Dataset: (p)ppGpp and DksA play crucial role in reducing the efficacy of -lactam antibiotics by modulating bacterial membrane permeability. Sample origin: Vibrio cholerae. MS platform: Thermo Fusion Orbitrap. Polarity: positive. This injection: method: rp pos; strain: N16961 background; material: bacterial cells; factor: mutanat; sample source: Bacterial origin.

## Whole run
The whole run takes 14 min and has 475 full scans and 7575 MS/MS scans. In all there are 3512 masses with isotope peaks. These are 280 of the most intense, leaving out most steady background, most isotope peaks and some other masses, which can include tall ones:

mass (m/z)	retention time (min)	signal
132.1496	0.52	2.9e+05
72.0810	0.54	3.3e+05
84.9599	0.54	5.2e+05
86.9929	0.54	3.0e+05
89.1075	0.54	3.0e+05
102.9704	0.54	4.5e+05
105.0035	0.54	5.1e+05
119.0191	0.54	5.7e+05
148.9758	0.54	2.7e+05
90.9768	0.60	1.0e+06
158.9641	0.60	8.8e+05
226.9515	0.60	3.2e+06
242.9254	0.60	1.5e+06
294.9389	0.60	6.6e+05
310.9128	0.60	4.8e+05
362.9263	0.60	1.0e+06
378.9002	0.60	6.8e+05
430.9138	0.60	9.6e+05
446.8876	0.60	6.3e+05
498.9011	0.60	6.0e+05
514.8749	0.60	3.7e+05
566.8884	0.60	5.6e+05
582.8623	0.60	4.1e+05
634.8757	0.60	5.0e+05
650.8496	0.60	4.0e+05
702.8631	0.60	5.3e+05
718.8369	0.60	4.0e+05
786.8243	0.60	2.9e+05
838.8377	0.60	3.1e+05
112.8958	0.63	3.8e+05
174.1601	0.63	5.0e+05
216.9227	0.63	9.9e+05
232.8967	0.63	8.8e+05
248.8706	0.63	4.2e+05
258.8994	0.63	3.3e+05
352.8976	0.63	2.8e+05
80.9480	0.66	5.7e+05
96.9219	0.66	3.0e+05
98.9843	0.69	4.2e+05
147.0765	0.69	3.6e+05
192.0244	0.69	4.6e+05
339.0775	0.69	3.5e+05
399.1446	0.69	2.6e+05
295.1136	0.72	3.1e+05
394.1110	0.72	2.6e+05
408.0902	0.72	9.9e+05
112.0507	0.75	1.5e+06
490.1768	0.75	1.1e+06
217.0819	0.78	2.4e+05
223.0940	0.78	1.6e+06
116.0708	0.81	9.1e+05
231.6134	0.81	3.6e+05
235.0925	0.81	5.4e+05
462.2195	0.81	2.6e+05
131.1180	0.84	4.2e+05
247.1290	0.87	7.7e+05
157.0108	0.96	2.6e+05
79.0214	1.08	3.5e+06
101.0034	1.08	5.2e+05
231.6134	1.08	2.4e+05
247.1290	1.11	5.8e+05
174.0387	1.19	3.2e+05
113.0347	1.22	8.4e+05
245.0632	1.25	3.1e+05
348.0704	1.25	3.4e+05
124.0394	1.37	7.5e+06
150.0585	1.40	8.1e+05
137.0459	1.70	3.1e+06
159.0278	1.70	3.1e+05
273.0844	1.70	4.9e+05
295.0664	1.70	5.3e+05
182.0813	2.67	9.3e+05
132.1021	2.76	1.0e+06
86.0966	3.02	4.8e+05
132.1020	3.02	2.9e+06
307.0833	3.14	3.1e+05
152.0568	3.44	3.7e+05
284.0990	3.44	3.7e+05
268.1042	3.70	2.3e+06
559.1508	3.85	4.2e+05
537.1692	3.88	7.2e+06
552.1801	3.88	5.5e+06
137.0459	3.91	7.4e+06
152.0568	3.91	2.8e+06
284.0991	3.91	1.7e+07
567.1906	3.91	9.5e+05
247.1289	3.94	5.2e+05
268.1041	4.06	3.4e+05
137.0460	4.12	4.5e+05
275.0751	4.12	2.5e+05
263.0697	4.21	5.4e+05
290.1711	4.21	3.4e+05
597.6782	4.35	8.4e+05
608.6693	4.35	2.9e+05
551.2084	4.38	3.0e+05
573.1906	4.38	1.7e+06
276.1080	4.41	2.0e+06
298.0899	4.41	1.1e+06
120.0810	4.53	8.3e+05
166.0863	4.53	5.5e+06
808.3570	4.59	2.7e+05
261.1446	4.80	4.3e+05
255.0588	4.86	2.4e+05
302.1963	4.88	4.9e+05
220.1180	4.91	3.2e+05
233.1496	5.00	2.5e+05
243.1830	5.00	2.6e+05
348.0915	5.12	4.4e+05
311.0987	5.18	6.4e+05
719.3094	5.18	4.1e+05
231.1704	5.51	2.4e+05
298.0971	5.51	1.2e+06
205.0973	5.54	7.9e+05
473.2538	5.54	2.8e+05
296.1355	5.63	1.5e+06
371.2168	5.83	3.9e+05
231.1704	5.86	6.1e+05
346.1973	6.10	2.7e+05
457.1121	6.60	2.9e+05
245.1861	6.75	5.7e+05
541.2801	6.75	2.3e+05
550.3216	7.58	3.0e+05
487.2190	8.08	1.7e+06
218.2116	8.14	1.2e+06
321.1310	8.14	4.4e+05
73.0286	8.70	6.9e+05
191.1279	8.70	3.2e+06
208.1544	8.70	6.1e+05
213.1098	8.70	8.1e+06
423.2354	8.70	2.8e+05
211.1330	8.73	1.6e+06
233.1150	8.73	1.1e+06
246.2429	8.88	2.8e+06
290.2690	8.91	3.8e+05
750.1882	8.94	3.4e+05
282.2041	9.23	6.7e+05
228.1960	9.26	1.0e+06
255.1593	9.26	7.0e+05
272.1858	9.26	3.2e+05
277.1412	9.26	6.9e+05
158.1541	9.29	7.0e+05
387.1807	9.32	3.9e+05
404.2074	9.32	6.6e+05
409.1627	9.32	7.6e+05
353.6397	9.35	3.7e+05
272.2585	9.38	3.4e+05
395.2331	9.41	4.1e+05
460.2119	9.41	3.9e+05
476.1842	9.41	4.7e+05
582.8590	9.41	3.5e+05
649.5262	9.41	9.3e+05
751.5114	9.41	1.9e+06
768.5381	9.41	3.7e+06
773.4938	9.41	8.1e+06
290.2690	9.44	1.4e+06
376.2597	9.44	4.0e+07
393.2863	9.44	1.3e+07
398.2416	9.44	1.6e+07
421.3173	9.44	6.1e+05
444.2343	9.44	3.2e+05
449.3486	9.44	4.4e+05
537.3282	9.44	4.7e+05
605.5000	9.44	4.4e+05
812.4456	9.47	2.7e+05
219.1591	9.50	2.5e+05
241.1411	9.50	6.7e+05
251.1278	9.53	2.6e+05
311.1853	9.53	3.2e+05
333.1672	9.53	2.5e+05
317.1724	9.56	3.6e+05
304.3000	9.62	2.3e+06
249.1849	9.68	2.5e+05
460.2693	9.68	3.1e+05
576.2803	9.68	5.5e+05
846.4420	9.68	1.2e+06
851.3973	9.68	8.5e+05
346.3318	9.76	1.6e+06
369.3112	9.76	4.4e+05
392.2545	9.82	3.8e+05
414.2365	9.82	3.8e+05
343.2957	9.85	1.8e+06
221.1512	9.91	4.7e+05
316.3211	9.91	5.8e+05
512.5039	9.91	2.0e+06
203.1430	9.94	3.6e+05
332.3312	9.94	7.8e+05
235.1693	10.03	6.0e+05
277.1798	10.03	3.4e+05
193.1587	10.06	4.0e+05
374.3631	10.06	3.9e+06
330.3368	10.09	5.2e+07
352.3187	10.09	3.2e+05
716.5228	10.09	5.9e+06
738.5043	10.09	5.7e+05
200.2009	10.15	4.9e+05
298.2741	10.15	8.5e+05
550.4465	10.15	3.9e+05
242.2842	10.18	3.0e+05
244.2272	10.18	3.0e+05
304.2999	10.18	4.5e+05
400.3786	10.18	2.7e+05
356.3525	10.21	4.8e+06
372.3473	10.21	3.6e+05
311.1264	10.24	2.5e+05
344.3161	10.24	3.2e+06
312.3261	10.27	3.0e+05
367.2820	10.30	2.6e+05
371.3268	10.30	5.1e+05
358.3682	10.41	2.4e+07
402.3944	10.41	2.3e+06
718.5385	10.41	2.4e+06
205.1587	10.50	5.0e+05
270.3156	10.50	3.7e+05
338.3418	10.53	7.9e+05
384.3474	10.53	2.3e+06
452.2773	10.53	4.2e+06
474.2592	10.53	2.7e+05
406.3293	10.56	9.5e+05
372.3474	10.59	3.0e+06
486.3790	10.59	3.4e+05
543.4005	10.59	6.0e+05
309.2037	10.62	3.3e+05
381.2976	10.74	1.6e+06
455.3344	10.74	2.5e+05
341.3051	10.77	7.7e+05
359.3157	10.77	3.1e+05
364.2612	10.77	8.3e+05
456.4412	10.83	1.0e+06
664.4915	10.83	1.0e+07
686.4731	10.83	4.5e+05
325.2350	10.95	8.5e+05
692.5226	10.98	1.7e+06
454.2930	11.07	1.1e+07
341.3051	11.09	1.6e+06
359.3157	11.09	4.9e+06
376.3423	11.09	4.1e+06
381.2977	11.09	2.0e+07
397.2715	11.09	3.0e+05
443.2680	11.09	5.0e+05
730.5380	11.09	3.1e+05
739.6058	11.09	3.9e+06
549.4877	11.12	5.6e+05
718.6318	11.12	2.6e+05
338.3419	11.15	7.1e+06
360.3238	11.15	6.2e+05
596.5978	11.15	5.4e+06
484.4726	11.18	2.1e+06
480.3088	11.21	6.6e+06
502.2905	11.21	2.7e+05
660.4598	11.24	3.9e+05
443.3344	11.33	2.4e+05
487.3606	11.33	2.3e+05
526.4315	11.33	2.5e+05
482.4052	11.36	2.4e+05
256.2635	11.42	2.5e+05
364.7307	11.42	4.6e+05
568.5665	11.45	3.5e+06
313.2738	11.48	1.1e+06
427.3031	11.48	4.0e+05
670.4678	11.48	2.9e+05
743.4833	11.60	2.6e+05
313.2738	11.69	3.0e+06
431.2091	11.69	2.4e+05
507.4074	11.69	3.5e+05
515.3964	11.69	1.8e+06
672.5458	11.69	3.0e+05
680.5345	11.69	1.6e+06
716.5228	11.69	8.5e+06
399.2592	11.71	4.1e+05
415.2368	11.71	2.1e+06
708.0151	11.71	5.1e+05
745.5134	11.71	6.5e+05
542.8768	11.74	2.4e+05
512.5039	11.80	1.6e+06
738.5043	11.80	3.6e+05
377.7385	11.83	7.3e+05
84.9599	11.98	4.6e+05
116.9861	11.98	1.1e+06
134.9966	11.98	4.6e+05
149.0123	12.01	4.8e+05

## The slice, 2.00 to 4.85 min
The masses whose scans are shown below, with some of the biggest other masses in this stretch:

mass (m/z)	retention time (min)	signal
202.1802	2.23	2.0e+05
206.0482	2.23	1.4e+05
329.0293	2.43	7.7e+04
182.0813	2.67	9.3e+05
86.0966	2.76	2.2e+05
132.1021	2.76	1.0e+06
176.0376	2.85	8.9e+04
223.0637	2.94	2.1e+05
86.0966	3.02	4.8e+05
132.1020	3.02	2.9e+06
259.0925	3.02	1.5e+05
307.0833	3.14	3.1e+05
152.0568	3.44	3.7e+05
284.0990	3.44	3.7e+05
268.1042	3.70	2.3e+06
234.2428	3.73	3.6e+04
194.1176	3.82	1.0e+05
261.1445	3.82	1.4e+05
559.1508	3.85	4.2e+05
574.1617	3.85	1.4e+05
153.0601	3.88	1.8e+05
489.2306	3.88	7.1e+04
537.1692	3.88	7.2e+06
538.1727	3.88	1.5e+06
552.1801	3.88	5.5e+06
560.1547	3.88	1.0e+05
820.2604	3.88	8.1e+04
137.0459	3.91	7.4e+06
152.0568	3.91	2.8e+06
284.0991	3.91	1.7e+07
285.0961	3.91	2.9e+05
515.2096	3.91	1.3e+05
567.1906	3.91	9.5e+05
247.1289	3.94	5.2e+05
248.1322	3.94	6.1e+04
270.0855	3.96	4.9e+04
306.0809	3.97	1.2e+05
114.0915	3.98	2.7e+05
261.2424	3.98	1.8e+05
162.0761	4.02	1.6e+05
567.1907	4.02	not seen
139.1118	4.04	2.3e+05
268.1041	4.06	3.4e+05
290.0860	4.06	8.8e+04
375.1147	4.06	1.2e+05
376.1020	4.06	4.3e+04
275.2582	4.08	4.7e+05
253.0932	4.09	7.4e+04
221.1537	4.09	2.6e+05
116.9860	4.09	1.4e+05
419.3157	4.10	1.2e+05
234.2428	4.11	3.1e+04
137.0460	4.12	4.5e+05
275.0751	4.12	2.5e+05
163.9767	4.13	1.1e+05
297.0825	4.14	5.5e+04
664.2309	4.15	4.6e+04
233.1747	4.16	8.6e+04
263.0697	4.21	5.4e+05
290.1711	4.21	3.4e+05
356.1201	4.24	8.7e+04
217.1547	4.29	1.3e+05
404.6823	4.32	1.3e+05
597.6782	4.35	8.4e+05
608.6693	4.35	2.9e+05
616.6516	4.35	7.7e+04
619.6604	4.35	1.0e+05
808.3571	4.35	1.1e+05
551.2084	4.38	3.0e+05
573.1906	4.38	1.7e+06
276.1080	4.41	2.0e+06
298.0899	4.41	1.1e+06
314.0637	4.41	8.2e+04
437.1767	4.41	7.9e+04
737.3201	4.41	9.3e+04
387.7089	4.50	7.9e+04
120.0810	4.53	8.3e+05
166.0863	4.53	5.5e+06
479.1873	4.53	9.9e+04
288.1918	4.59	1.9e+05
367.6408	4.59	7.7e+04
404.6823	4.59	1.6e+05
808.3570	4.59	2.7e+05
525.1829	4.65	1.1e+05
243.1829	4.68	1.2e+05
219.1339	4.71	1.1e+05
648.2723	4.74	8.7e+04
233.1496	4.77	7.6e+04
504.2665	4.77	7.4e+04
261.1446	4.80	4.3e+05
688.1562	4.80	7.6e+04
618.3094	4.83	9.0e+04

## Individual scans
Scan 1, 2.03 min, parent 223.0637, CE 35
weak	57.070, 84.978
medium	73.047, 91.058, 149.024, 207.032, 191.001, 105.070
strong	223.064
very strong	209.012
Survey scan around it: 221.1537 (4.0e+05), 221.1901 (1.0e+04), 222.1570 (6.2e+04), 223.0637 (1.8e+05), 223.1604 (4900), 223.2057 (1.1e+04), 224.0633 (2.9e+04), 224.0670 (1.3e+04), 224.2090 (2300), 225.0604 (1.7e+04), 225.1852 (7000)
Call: Likely metal adduct ion.

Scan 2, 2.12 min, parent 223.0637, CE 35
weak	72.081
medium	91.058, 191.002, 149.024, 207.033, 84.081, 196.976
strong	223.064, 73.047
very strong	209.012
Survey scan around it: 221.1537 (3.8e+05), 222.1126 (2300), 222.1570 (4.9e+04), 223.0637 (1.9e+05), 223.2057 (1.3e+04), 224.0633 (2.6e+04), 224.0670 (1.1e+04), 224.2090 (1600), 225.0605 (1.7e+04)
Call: Likely metal adduct ion.

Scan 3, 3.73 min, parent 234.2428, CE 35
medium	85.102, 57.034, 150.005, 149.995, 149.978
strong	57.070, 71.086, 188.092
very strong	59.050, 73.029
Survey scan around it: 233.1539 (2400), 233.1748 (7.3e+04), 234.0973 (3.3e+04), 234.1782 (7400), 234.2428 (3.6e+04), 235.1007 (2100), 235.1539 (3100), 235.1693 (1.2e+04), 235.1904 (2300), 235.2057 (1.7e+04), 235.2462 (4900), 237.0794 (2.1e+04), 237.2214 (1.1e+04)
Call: Ion C13H32NO2+, likely [M+NH4]+ of C13H28O2; structure open. The spectrum may be mixed.
Annotated peaks: 57.034 C3H5O+; 57.070 C4H9+; 59.050 C3H7O+; 71.086 C5H11+; 85.102 C6H13+

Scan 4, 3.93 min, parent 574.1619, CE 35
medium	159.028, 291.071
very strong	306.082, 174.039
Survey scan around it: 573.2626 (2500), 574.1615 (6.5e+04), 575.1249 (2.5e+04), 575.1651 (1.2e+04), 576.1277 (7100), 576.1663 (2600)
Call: No annotation.

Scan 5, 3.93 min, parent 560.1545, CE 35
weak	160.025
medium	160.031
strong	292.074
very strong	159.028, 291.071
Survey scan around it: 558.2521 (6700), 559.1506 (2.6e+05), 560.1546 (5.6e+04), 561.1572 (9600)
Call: Composition C20H24N8NaO10+; not identified further. The selected precursor is its M+1 isotope peak.

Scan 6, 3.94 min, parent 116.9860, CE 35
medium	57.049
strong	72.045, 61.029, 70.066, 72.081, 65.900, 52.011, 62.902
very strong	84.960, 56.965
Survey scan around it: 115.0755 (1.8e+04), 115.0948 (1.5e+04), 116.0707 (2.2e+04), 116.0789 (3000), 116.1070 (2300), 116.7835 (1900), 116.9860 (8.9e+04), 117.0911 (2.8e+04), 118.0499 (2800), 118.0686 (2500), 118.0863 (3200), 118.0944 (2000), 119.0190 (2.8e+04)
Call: Likely inorganic or metal-containing ion. A better scan would help confirm this.

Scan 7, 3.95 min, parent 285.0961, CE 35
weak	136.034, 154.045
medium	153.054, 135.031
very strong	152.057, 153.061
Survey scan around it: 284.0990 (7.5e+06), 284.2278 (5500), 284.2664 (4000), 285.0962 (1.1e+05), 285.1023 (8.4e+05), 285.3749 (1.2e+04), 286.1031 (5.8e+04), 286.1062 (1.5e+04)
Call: By mass alone: 135.031 C5H3N4O+. The spectrum may be mixed.

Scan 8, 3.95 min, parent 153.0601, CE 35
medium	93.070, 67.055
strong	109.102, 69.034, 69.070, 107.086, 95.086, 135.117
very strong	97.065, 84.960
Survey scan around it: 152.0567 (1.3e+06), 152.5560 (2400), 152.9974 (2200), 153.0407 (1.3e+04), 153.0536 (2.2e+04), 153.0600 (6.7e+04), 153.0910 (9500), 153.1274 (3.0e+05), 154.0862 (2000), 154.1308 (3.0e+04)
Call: Ion formula probably C5H6N5O+. The selected precursor is its M+1 isotope peak. The spectrum may be mixed.

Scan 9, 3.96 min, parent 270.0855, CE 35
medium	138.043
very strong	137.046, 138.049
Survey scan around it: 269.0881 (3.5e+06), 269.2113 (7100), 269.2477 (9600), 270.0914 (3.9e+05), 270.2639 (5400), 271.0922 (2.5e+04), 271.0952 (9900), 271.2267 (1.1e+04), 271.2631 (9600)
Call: By mass alone: 137.046 C5H5N4O+. The spectrum may be mixed.

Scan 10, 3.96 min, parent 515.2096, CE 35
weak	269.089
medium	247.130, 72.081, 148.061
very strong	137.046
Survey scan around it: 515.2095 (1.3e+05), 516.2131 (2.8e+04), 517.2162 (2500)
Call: Ion C20H31N6O10+, likely [2M+H]+ of C10H15N3O5; structure open. This ion alone may not settle the call.
Annotated peaks: 72.081 C4H10N+; 137.046 C5H5N4O+; 148.061 C5H10NO4+; 247.130 C10H19N2O5+

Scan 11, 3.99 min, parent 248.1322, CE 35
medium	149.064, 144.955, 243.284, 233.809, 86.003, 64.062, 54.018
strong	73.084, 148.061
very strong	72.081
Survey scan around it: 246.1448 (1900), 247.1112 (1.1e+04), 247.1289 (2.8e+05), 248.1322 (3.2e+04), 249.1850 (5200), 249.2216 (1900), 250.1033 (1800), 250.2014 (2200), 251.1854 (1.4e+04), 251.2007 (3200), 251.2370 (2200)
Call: Ion formula probably C10H19N2O5+. The selected precursor is its M+1 isotope peak.

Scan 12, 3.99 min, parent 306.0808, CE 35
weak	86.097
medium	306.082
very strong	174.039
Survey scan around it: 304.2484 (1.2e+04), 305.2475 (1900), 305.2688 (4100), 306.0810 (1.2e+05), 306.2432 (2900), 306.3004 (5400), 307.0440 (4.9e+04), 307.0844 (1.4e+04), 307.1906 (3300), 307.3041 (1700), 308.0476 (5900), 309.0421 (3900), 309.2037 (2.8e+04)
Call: [M+Na]+ of C10H13N5O5; a weak lead is Guanosine, Nc1nc2c(ncn2C2OC(CO)C(O)C2O)c(=O)[nH]1 or something close to it. A better scan would help confirm this.
Annotated peaks: 174.039 C5H5N5NaO+; 306.082 C10H13N5NaO5+ (precursor)
Structure candidates for C10H13N5O5 [M+Na]+, most likely first: Guanosine, Nc1nc2c(ncn2C2OC(CO)C(O)C2O)c(=O)[nH]1 28%; other 72%

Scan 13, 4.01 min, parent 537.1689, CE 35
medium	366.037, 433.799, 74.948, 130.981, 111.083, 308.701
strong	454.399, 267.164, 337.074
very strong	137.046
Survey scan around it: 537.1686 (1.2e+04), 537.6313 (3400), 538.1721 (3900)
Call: Ion formula probably C20H25N8O10+. A better scan would help confirm this. Much of the strong signal is not assigned to this ion.

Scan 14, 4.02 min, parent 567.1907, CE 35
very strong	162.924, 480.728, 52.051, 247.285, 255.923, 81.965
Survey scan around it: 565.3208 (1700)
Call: Composition C20H27N10O10+; not identified further. A better scan would help confirm this. Much of the strong signal is not assigned to this ion.

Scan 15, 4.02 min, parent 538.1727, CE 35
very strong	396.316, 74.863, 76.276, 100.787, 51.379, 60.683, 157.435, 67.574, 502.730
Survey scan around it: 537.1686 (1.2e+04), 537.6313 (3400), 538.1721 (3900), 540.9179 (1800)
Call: Ion formula probably C20H25N8O10+. The selected precursor is its M+1 isotope peak.

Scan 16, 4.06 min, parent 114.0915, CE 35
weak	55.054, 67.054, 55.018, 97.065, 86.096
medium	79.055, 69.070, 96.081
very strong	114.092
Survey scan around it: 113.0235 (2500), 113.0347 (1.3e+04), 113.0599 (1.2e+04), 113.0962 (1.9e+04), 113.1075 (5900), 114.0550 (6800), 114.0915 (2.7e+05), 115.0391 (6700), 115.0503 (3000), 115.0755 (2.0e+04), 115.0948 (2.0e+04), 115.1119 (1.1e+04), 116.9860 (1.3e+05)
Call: Composition C6H12NO+; not identified further.
Annotated peaks: 55.018 C3H3O+ (C3H9N lost); 55.054 C4H7+ (C2H5NO lost); 67.054 C5H7+ (CH5NO lost); 69.070 C5H9+ (CH3NO lost); 79.055 C6H7+ (H2O + NH3 lost); 86.096 C5H12N+ (CO lost); 96.081 C6H10N+ (H2O lost); 97.065 C6H9O+ (NH3 lost); 114.092 C6H12NO+ (precursor)

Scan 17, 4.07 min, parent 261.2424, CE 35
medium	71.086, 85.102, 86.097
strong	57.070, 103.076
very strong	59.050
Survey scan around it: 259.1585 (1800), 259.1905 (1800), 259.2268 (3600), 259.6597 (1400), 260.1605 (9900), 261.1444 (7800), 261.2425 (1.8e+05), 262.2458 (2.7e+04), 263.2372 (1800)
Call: Ion C15H33O3+, likely [M+H]+ of C15H32O3; structure open. Class: Organooxygen compounds.
Annotated peaks: 57.070 C4H9+; 59.050 C3H7O+; 71.086 C5H11+; 85.102 C6H13+; 103.076 C5H11O2+
Structure candidates for C15H32O3 [M+H]+, most likely first: 1-[2-(2-methoxyethoxy)ethoxy]decane, CCCCCCCCCCOCCOCCOC 45%; other 55%

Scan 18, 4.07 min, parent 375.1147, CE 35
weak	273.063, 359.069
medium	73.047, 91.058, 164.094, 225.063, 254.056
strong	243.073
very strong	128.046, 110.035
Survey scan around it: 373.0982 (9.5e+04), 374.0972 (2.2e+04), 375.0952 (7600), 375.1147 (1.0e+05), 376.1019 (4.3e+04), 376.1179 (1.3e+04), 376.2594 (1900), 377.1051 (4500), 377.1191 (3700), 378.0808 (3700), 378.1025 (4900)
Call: Likely Nc1c(C(=O)NC(CC(=O)O)C(=O)O)ncn1C1OC(CO)C(O)C1O (C13H18N4O9, [M+H]+). Class: Purine nucleosides.
Annotated peaks: 110.035 C4H4N3O+; 128.046 C4H6N3O2+; 225.063 C8H9N4O4+; 243.073 C8H11N4O5+ (piece *n1cnc(C(=O)NC(CC(=O)O)C(=O)O)c1N); 273.063 C12H9N4O4+
Structure candidates for C13H18N4O9 [M+H]+, most likely first: Nc1c(C(=O)NC(CC(=O)O)C(=O)O)ncn1C1OC(CO)C(O)C1O 72%; other 28%

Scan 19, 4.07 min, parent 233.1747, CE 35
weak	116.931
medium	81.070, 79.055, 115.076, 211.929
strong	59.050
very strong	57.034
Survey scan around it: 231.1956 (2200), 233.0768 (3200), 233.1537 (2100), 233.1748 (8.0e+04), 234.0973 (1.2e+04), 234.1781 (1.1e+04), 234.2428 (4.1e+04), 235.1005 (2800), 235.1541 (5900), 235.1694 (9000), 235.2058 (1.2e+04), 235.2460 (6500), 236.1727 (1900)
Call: Composition C12H25O4+; not identified further.
Annotated peaks: 57.034 C3H5O+; 59.050 C3H7O+; 79.055 C6H7+; 81.070 C6H9+; 115.076 C6H11O2+
Structure candidates, most likely first: C=CCOCC(C)OCC(C)OCC(C)O as [M+H]+ 5%; Tetrapropylene glycol, CC(O)COC(C)COC(C)COC(C)CO as [M+H-H2O]+ 5%; other 90%

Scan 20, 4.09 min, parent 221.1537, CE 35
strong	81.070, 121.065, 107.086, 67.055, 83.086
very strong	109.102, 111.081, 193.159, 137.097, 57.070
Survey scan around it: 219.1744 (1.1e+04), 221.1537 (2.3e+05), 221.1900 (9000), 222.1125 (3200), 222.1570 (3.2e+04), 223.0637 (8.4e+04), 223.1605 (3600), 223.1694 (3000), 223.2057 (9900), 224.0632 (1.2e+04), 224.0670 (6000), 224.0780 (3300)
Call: Composition C14H21O2+; not identified further.
Annotated peaks: 57.070 C4H9+; 67.055 C5H7+; 81.070 C6H9+; 83.086 C6H11+; 107.086 C8H11+; 109.102 C8H13+; 111.081 C7H11O+; 121.065 C8H9O+; 137.097 C9H13O+ (C5H8O lost); 193.159 C13H21O+ (CO lost)

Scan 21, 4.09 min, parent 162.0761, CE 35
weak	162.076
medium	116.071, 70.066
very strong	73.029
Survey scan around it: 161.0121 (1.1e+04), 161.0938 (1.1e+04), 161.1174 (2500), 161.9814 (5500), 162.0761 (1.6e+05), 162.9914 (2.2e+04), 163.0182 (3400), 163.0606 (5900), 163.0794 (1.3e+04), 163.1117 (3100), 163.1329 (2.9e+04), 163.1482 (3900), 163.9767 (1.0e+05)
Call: Composition C6H12NO4+; not identified further.
Annotated peaks: 70.066 C4H8N+ (C2H4O4 lost); 73.029 C3H5O2+ (C3H7NO2 lost); 116.071 C5H10NO2+ (CH2O2 lost); 162.076 C6H12NO4+ (precursor)

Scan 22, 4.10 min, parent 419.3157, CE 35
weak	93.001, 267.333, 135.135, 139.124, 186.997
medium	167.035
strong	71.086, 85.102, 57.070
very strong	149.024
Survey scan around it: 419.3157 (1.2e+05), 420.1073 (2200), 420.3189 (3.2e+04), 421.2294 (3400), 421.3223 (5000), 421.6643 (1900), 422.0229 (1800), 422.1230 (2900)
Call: Ion C26H43O4+; neutral C26H42O4, RDBE 6; structure open.
Annotated peaks: 57.070 C4H9+; 71.086 C5H11+; 85.102 C6H13+; 149.024 C8H5O3+; 167.035 C8H7O4+

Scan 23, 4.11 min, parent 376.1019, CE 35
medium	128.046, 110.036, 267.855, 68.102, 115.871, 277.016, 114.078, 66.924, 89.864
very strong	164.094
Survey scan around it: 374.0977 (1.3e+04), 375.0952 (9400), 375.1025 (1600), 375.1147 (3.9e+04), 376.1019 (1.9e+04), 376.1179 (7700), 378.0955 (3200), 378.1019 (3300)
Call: Ion C12H19N5O7P+, likely [M+H]+ of C12H18N5O7P; structure open. A better scan would help confirm this.
Annotated peaks: 110.036 C4H4N3O+; 128.046 C4H6N3O2+; 164.094 C7H10N5+
Structure candidates for C12H18N5O7P [M+H]+, most likely first: N(6),N(6)-dimethyl-AMP, CN(C)c1ncnc2c1ncn2C1OC(COP(=O)(O)O)C(O)C1O 12%; CCNc1ncnc2c1ncn2C1OC(COP(=O)(O)O)C(O)C1O (in silico) 7%; CN(C)c1ncnc2c1ncn2C1OC(CO)C(OP(=O)(O)O)C1O 4%; other 77%

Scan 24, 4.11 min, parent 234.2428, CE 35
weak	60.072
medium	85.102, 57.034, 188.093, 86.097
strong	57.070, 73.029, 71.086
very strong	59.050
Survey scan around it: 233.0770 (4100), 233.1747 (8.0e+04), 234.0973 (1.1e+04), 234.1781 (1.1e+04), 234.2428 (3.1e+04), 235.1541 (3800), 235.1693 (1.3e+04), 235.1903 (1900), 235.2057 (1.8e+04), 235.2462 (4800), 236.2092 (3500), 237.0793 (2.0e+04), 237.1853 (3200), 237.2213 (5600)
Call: Ion C13H32NO2+, likely [M+NH4]+ of C13H28O2; structure open. Class: Organooxygen compounds.
Annotated peaks: 57.034 C3H5O+; 57.070 C4H9+; 59.050 C3H7O+; 71.086 C5H11+; 85.102 C6H13+

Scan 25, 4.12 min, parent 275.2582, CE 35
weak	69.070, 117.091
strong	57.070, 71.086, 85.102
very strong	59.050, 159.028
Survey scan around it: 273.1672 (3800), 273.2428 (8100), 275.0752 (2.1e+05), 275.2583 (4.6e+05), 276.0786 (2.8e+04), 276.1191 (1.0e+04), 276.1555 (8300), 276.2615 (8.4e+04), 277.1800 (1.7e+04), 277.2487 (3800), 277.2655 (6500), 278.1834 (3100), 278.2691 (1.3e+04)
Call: Ion C16H35O3+, likely [M+H]+ of C16H34O3; structure open.
Annotated peaks: 57.070 C4H9+; 59.050 C3H7O+; 69.070 C5H9+; 71.086 C5H11+; 85.102 C6H13+; 117.091 C6H13O2+
Structure candidates for C16H34O3 [M+H]+, most likely first: 1-(1-decoxypropan-2-yloxy)propan-2-ol, CCCCCCCCCCOCC(C)OCC(C)O 11%; CC(C)CCCC(C)CCOCC(C)OCC(C)O (in silico) 8%; other 81%

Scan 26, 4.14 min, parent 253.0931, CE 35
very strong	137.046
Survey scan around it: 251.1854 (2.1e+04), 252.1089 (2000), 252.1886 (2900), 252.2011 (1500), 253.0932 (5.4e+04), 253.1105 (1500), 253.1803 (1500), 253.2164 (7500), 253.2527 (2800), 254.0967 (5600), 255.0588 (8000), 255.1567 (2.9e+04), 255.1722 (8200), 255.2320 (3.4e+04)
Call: Tentatively Deoxyinosine, O=c1[nH]cnc2c1ncn2C1CC(O)C(CO)O1 (C10H12N4O4, [M+H]+).
Annotated peaks: 137.046 C5H5N4O+
Structure candidates for C10H12N4O4 [M+H]+, most likely first: Deoxyinosine, O=c1[nH]cnc2c1ncn2C1CC(O)C(CO)O1 51%; other 49%

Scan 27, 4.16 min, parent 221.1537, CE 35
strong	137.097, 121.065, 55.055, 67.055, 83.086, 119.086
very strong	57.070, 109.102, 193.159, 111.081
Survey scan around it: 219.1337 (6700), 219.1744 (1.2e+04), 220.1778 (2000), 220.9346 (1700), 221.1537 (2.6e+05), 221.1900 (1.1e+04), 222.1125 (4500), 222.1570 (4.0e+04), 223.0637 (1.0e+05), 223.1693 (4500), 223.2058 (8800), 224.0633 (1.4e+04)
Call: Composition C14H21O2+; not identified further.
Annotated peaks: 55.055 C4H7+; 57.070 C4H9+; 67.055 C5H7+; 83.086 C6H11+; 109.102 C8H13+; 111.081 C7H11O+; 119.086 C9H11+; 121.065 C8H9O+; 137.097 C9H13O+ (C5H8O lost); 193.159 C13H21O+ (CO lost)

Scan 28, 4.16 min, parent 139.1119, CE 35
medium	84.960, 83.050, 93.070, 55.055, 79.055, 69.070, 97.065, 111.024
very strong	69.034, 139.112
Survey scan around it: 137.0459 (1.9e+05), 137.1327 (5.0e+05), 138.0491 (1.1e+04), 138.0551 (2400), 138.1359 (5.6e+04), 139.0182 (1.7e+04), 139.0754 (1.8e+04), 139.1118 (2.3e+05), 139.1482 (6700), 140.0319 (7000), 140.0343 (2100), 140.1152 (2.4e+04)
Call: Tentative: Isophorone (C9H14O, [M+H]+), CC1=CC(=O)CC(C)(C)C1, or a close isomer.
Annotated peaks: 55.055 C4H7+ (C5H8O lost); 69.034 C4H5O+ (C5H10 lost); 79.055 C6H7+ (C3H8O lost); 83.050 C5H7O+ (C4H8 lost); 93.070 C7H9+ (C2H6O lost); 97.065 C6H9O+ (C3H6 lost); 139.112 C9H15O+ (precursor)

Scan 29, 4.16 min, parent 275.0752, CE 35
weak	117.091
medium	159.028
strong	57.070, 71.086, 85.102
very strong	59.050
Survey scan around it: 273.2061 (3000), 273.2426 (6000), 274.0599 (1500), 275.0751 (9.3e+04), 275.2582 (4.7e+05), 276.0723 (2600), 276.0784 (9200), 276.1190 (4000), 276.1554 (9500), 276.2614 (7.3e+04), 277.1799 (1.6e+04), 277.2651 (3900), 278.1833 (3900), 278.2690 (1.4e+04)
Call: [M+Na]+ of C10H12N4O4; a weak lead is Deoxyinosine, O=c1[nH]cnc2c1ncn2C1CC(O)C(CO)O1 or something close to it. The spectrum may be mixed.
Annotated peaks: 57.070 C4H9+; 59.050 C3H7O+; 159.028 C5H4N4NaO+
Structure candidates for C10H12N4O4 [M+Na]+, most likely first: Deoxyinosine, O=c1[nH]cnc2c1ncn2C1CC(O)C(CO)O1 38%; other 62%

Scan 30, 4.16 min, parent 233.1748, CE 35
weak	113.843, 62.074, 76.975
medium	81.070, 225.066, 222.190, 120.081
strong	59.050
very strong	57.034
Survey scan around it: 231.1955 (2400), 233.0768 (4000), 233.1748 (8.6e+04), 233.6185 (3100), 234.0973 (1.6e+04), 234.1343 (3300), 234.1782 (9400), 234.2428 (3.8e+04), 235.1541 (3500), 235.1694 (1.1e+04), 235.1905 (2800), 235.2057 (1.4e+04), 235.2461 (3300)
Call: Composition C12H25O4+; not identified further.
Annotated peaks: 57.034 C3H5O+; 59.050 C3H7O+; 81.070 C6H9+
Structure candidates, most likely first: C=CCOCC(C)OCC(C)OCC(C)O as [M+H]+ 5%; Tetrapropylene glycol, CC(O)COC(C)COC(C)COC(C)CO as [M+H-H2O]+ 5%; other 90%

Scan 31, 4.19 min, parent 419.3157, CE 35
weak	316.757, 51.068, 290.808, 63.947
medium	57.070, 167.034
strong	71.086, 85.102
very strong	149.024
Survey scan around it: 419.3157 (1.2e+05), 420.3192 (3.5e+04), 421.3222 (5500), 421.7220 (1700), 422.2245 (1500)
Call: Best formula C26H42O4 as [M+H]+; not identified further.
Annotated peaks: 57.070 C4H9+; 71.086 C5H11+; 85.102 C6H13+; 149.024 C8H5O3+; 167.034 C8H7O4+

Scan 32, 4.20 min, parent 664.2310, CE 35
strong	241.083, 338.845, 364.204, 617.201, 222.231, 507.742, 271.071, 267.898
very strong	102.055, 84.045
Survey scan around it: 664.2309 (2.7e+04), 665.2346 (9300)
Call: Ion formula probably C25H38N5O16+. A better scan would help confirm this. Much of the strong signal is not assigned to this ion.

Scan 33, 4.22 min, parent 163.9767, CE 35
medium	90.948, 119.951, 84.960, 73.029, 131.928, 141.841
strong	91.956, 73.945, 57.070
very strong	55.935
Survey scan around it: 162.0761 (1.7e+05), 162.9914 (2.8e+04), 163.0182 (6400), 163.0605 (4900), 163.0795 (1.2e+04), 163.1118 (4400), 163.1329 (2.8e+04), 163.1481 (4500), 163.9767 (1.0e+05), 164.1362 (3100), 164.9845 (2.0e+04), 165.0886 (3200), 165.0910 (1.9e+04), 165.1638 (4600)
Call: Likely inorganic or metal-containing ion.

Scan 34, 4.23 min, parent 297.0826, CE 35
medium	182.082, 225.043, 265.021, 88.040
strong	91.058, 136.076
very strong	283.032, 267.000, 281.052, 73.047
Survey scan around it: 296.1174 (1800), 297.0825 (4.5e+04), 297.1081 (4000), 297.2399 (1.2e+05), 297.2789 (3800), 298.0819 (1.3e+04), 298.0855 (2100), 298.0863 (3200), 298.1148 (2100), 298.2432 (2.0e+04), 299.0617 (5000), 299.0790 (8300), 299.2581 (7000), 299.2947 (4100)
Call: By mass alone: 88.040 C3H6NO2+. The spectrum may be mixed.

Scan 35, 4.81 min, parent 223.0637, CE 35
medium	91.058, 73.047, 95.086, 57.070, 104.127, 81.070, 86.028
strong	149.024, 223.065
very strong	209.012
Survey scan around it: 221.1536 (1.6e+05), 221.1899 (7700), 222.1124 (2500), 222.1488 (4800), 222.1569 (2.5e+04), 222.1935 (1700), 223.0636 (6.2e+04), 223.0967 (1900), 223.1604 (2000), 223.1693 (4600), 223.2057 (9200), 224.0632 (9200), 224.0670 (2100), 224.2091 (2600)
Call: Likely metal adduct ion.

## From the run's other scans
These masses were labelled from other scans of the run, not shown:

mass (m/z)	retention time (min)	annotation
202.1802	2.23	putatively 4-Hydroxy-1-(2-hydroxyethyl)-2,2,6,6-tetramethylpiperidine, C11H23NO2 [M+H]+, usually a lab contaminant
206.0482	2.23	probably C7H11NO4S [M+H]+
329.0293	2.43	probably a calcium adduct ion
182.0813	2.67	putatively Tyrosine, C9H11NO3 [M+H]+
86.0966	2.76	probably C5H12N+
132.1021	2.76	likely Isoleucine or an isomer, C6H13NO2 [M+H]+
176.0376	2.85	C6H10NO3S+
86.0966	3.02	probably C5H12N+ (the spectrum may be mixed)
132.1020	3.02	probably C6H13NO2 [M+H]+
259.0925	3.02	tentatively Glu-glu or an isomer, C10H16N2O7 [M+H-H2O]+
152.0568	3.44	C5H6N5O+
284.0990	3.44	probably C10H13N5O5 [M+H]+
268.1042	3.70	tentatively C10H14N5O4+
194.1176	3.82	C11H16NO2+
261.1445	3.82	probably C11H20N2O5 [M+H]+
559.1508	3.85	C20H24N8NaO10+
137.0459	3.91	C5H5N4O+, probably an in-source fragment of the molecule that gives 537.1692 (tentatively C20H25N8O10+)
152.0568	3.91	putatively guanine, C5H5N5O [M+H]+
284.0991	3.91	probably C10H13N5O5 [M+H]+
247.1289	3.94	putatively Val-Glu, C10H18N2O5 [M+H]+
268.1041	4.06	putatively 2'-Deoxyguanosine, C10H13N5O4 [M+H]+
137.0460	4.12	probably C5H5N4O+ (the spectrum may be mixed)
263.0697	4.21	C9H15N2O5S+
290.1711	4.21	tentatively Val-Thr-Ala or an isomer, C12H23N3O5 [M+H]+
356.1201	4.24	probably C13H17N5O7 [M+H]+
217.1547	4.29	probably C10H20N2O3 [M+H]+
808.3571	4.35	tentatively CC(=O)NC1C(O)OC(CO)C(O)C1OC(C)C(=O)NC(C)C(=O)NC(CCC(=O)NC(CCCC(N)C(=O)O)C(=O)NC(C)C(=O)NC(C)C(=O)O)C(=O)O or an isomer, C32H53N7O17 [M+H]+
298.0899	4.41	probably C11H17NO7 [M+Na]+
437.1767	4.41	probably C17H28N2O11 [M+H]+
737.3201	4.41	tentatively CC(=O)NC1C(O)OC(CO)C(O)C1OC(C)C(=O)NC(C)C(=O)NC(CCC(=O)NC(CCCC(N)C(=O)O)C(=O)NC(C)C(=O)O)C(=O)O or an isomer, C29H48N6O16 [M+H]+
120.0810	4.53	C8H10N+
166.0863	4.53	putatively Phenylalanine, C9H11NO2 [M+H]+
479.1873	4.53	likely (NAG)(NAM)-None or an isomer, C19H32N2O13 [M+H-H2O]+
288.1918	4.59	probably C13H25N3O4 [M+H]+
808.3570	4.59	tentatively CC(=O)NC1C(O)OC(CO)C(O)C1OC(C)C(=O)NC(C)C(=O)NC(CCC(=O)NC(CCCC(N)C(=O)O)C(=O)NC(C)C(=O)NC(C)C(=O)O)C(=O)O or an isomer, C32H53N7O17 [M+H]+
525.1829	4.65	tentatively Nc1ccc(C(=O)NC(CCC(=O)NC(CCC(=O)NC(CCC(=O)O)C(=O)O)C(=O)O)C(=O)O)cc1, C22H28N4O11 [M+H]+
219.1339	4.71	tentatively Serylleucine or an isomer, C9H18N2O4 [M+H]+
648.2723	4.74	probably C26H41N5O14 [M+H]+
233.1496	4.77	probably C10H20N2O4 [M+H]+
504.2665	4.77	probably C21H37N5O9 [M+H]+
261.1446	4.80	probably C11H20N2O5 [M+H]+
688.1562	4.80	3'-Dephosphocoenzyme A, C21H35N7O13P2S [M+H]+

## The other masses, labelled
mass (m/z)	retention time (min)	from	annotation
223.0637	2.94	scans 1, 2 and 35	probably a metal adduct ion
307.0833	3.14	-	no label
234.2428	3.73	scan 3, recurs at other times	probably C13H28O2 [M+NH4]+ (the spectrum may be mixed) (perhaps background, or a peak's tail)
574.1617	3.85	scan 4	no label
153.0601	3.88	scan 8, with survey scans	probably an isotope peak of 152.0568
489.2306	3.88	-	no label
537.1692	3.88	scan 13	tentatively C20H25N8O10+ (the spectrum may be mixed)
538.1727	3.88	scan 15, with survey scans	probably an isotope peak of 537.1692
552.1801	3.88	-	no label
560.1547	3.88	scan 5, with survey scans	probably an isotope peak of 559.1508
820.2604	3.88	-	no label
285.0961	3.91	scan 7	no label
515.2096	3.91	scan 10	probably C10H15N3O5 [2M+H]+
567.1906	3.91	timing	probably [2M+H]+ of the molecule that gives 284.0991 (C10H13N5O5)
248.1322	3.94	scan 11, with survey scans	probably an isotope peak of 247.1289
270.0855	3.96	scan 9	no label
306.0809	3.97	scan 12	tentatively Guanosine or an isomer, C10H13N5O5 [M+Na]+
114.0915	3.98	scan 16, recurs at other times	C6H12NO+ (perhaps background, or a peak's tail)
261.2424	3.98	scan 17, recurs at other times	probably C15H32O3 [M+H]+ (perhaps background, or a peak's tail)
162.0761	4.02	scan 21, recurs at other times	C6H12NO4+ (perhaps background, or a peak's tail)
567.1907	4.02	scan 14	probably C20H27N10O10+ (the spectrum may be mixed) (not in the survey scan, so doubtful)
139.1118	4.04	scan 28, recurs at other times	tentatively Isophorone or an isomer, C9H14O [M+H]+ (perhaps background, or a peak's tail)
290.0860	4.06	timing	probably [M+Na]+ of the molecule that gives 268.1041 (putatively 2'-Deoxyguanosine)
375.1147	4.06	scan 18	likely Nc1c(C(=O)NC(CC(=O)O)C(=O)O)ncn1C1OC(CO)C(O)C1O, C13H18N4O9 [M+H]+
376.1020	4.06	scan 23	probably C12H18N5O7P [M+H]+
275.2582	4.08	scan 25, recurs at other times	probably C16H34O3 [M+H]+ (perhaps background, or a peak's tail)
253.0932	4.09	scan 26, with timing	probably [M+H]+ of the molecule that gives 275.0751 (tentatively Deoxyinosine or an isomer)
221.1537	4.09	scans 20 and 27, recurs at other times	C14H21O2+ (perhaps background, or a peak's tail)
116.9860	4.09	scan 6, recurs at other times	probably an inorganic or metal-containing ion (perhaps background, or a peak's tail)
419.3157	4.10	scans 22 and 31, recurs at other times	probably C26H42O4 [M+H]+ (perhaps background, or a peak's tail)
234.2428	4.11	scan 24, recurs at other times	probably C13H28O2 [M+NH4]+ (perhaps background, or a peak's tail)
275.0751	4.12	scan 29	tentatively Deoxyinosine or an isomer, C10H12N4O4 [M+Na]+ (the spectrum may be mixed)
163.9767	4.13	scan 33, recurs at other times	probably an inorganic or metal-containing ion (perhaps background, or a peak's tail)
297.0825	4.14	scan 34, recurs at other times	no label (perhaps background, or a peak's tail)
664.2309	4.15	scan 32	tentatively C25H38N5O16+ (the spectrum may be mixed)
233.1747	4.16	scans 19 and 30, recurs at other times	C12H25O4+ (perhaps background, or a peak's tail)
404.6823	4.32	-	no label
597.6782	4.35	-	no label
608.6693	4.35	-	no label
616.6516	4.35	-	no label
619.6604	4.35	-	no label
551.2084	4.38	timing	probably [2M+H]+ of the molecule that gives 298.0899 (C11H17NO7)
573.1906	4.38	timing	probably [2M+Na]+ of the molecule that gives 298.0899 (C11H17NO7)
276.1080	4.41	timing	probably [M+H]+ of the molecule that gives 298.0899 (C11H17NO7)
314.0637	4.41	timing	probably [M+K]+ of the molecule that gives 298.0899 (C11H17NO7)
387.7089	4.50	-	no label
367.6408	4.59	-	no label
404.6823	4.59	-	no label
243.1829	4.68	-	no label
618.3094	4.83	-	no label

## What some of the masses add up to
- At 3.91 min, 2 masses probably come from one molecule, C10H13N5O5: 284.0991 [M+H]+ and 567.1906 [2M+H]+.
- At 4.06 min, 2 masses probably come from one molecule, putatively 2'-Deoxyguanosine (C10H13N5O4): 268.1041 [M+H]+ and 290.0860 [M+Na]+.
- At 4.12 min, 2 masses probably come from one molecule, tentatively Deoxyinosine or an isomer (C10H12N4O4): 275.0751 [M+Na]+ and 253.0932 [M+H]+.
- At 4.41 min, 5 masses probably come from one molecule, C11H17NO7: 298.0899 [M+Na]+, 276.1080 [M+H]+, 314.0637 [M+K]+, 551.2084 [2M+H]+ and 573.1906 [2M+Na]+.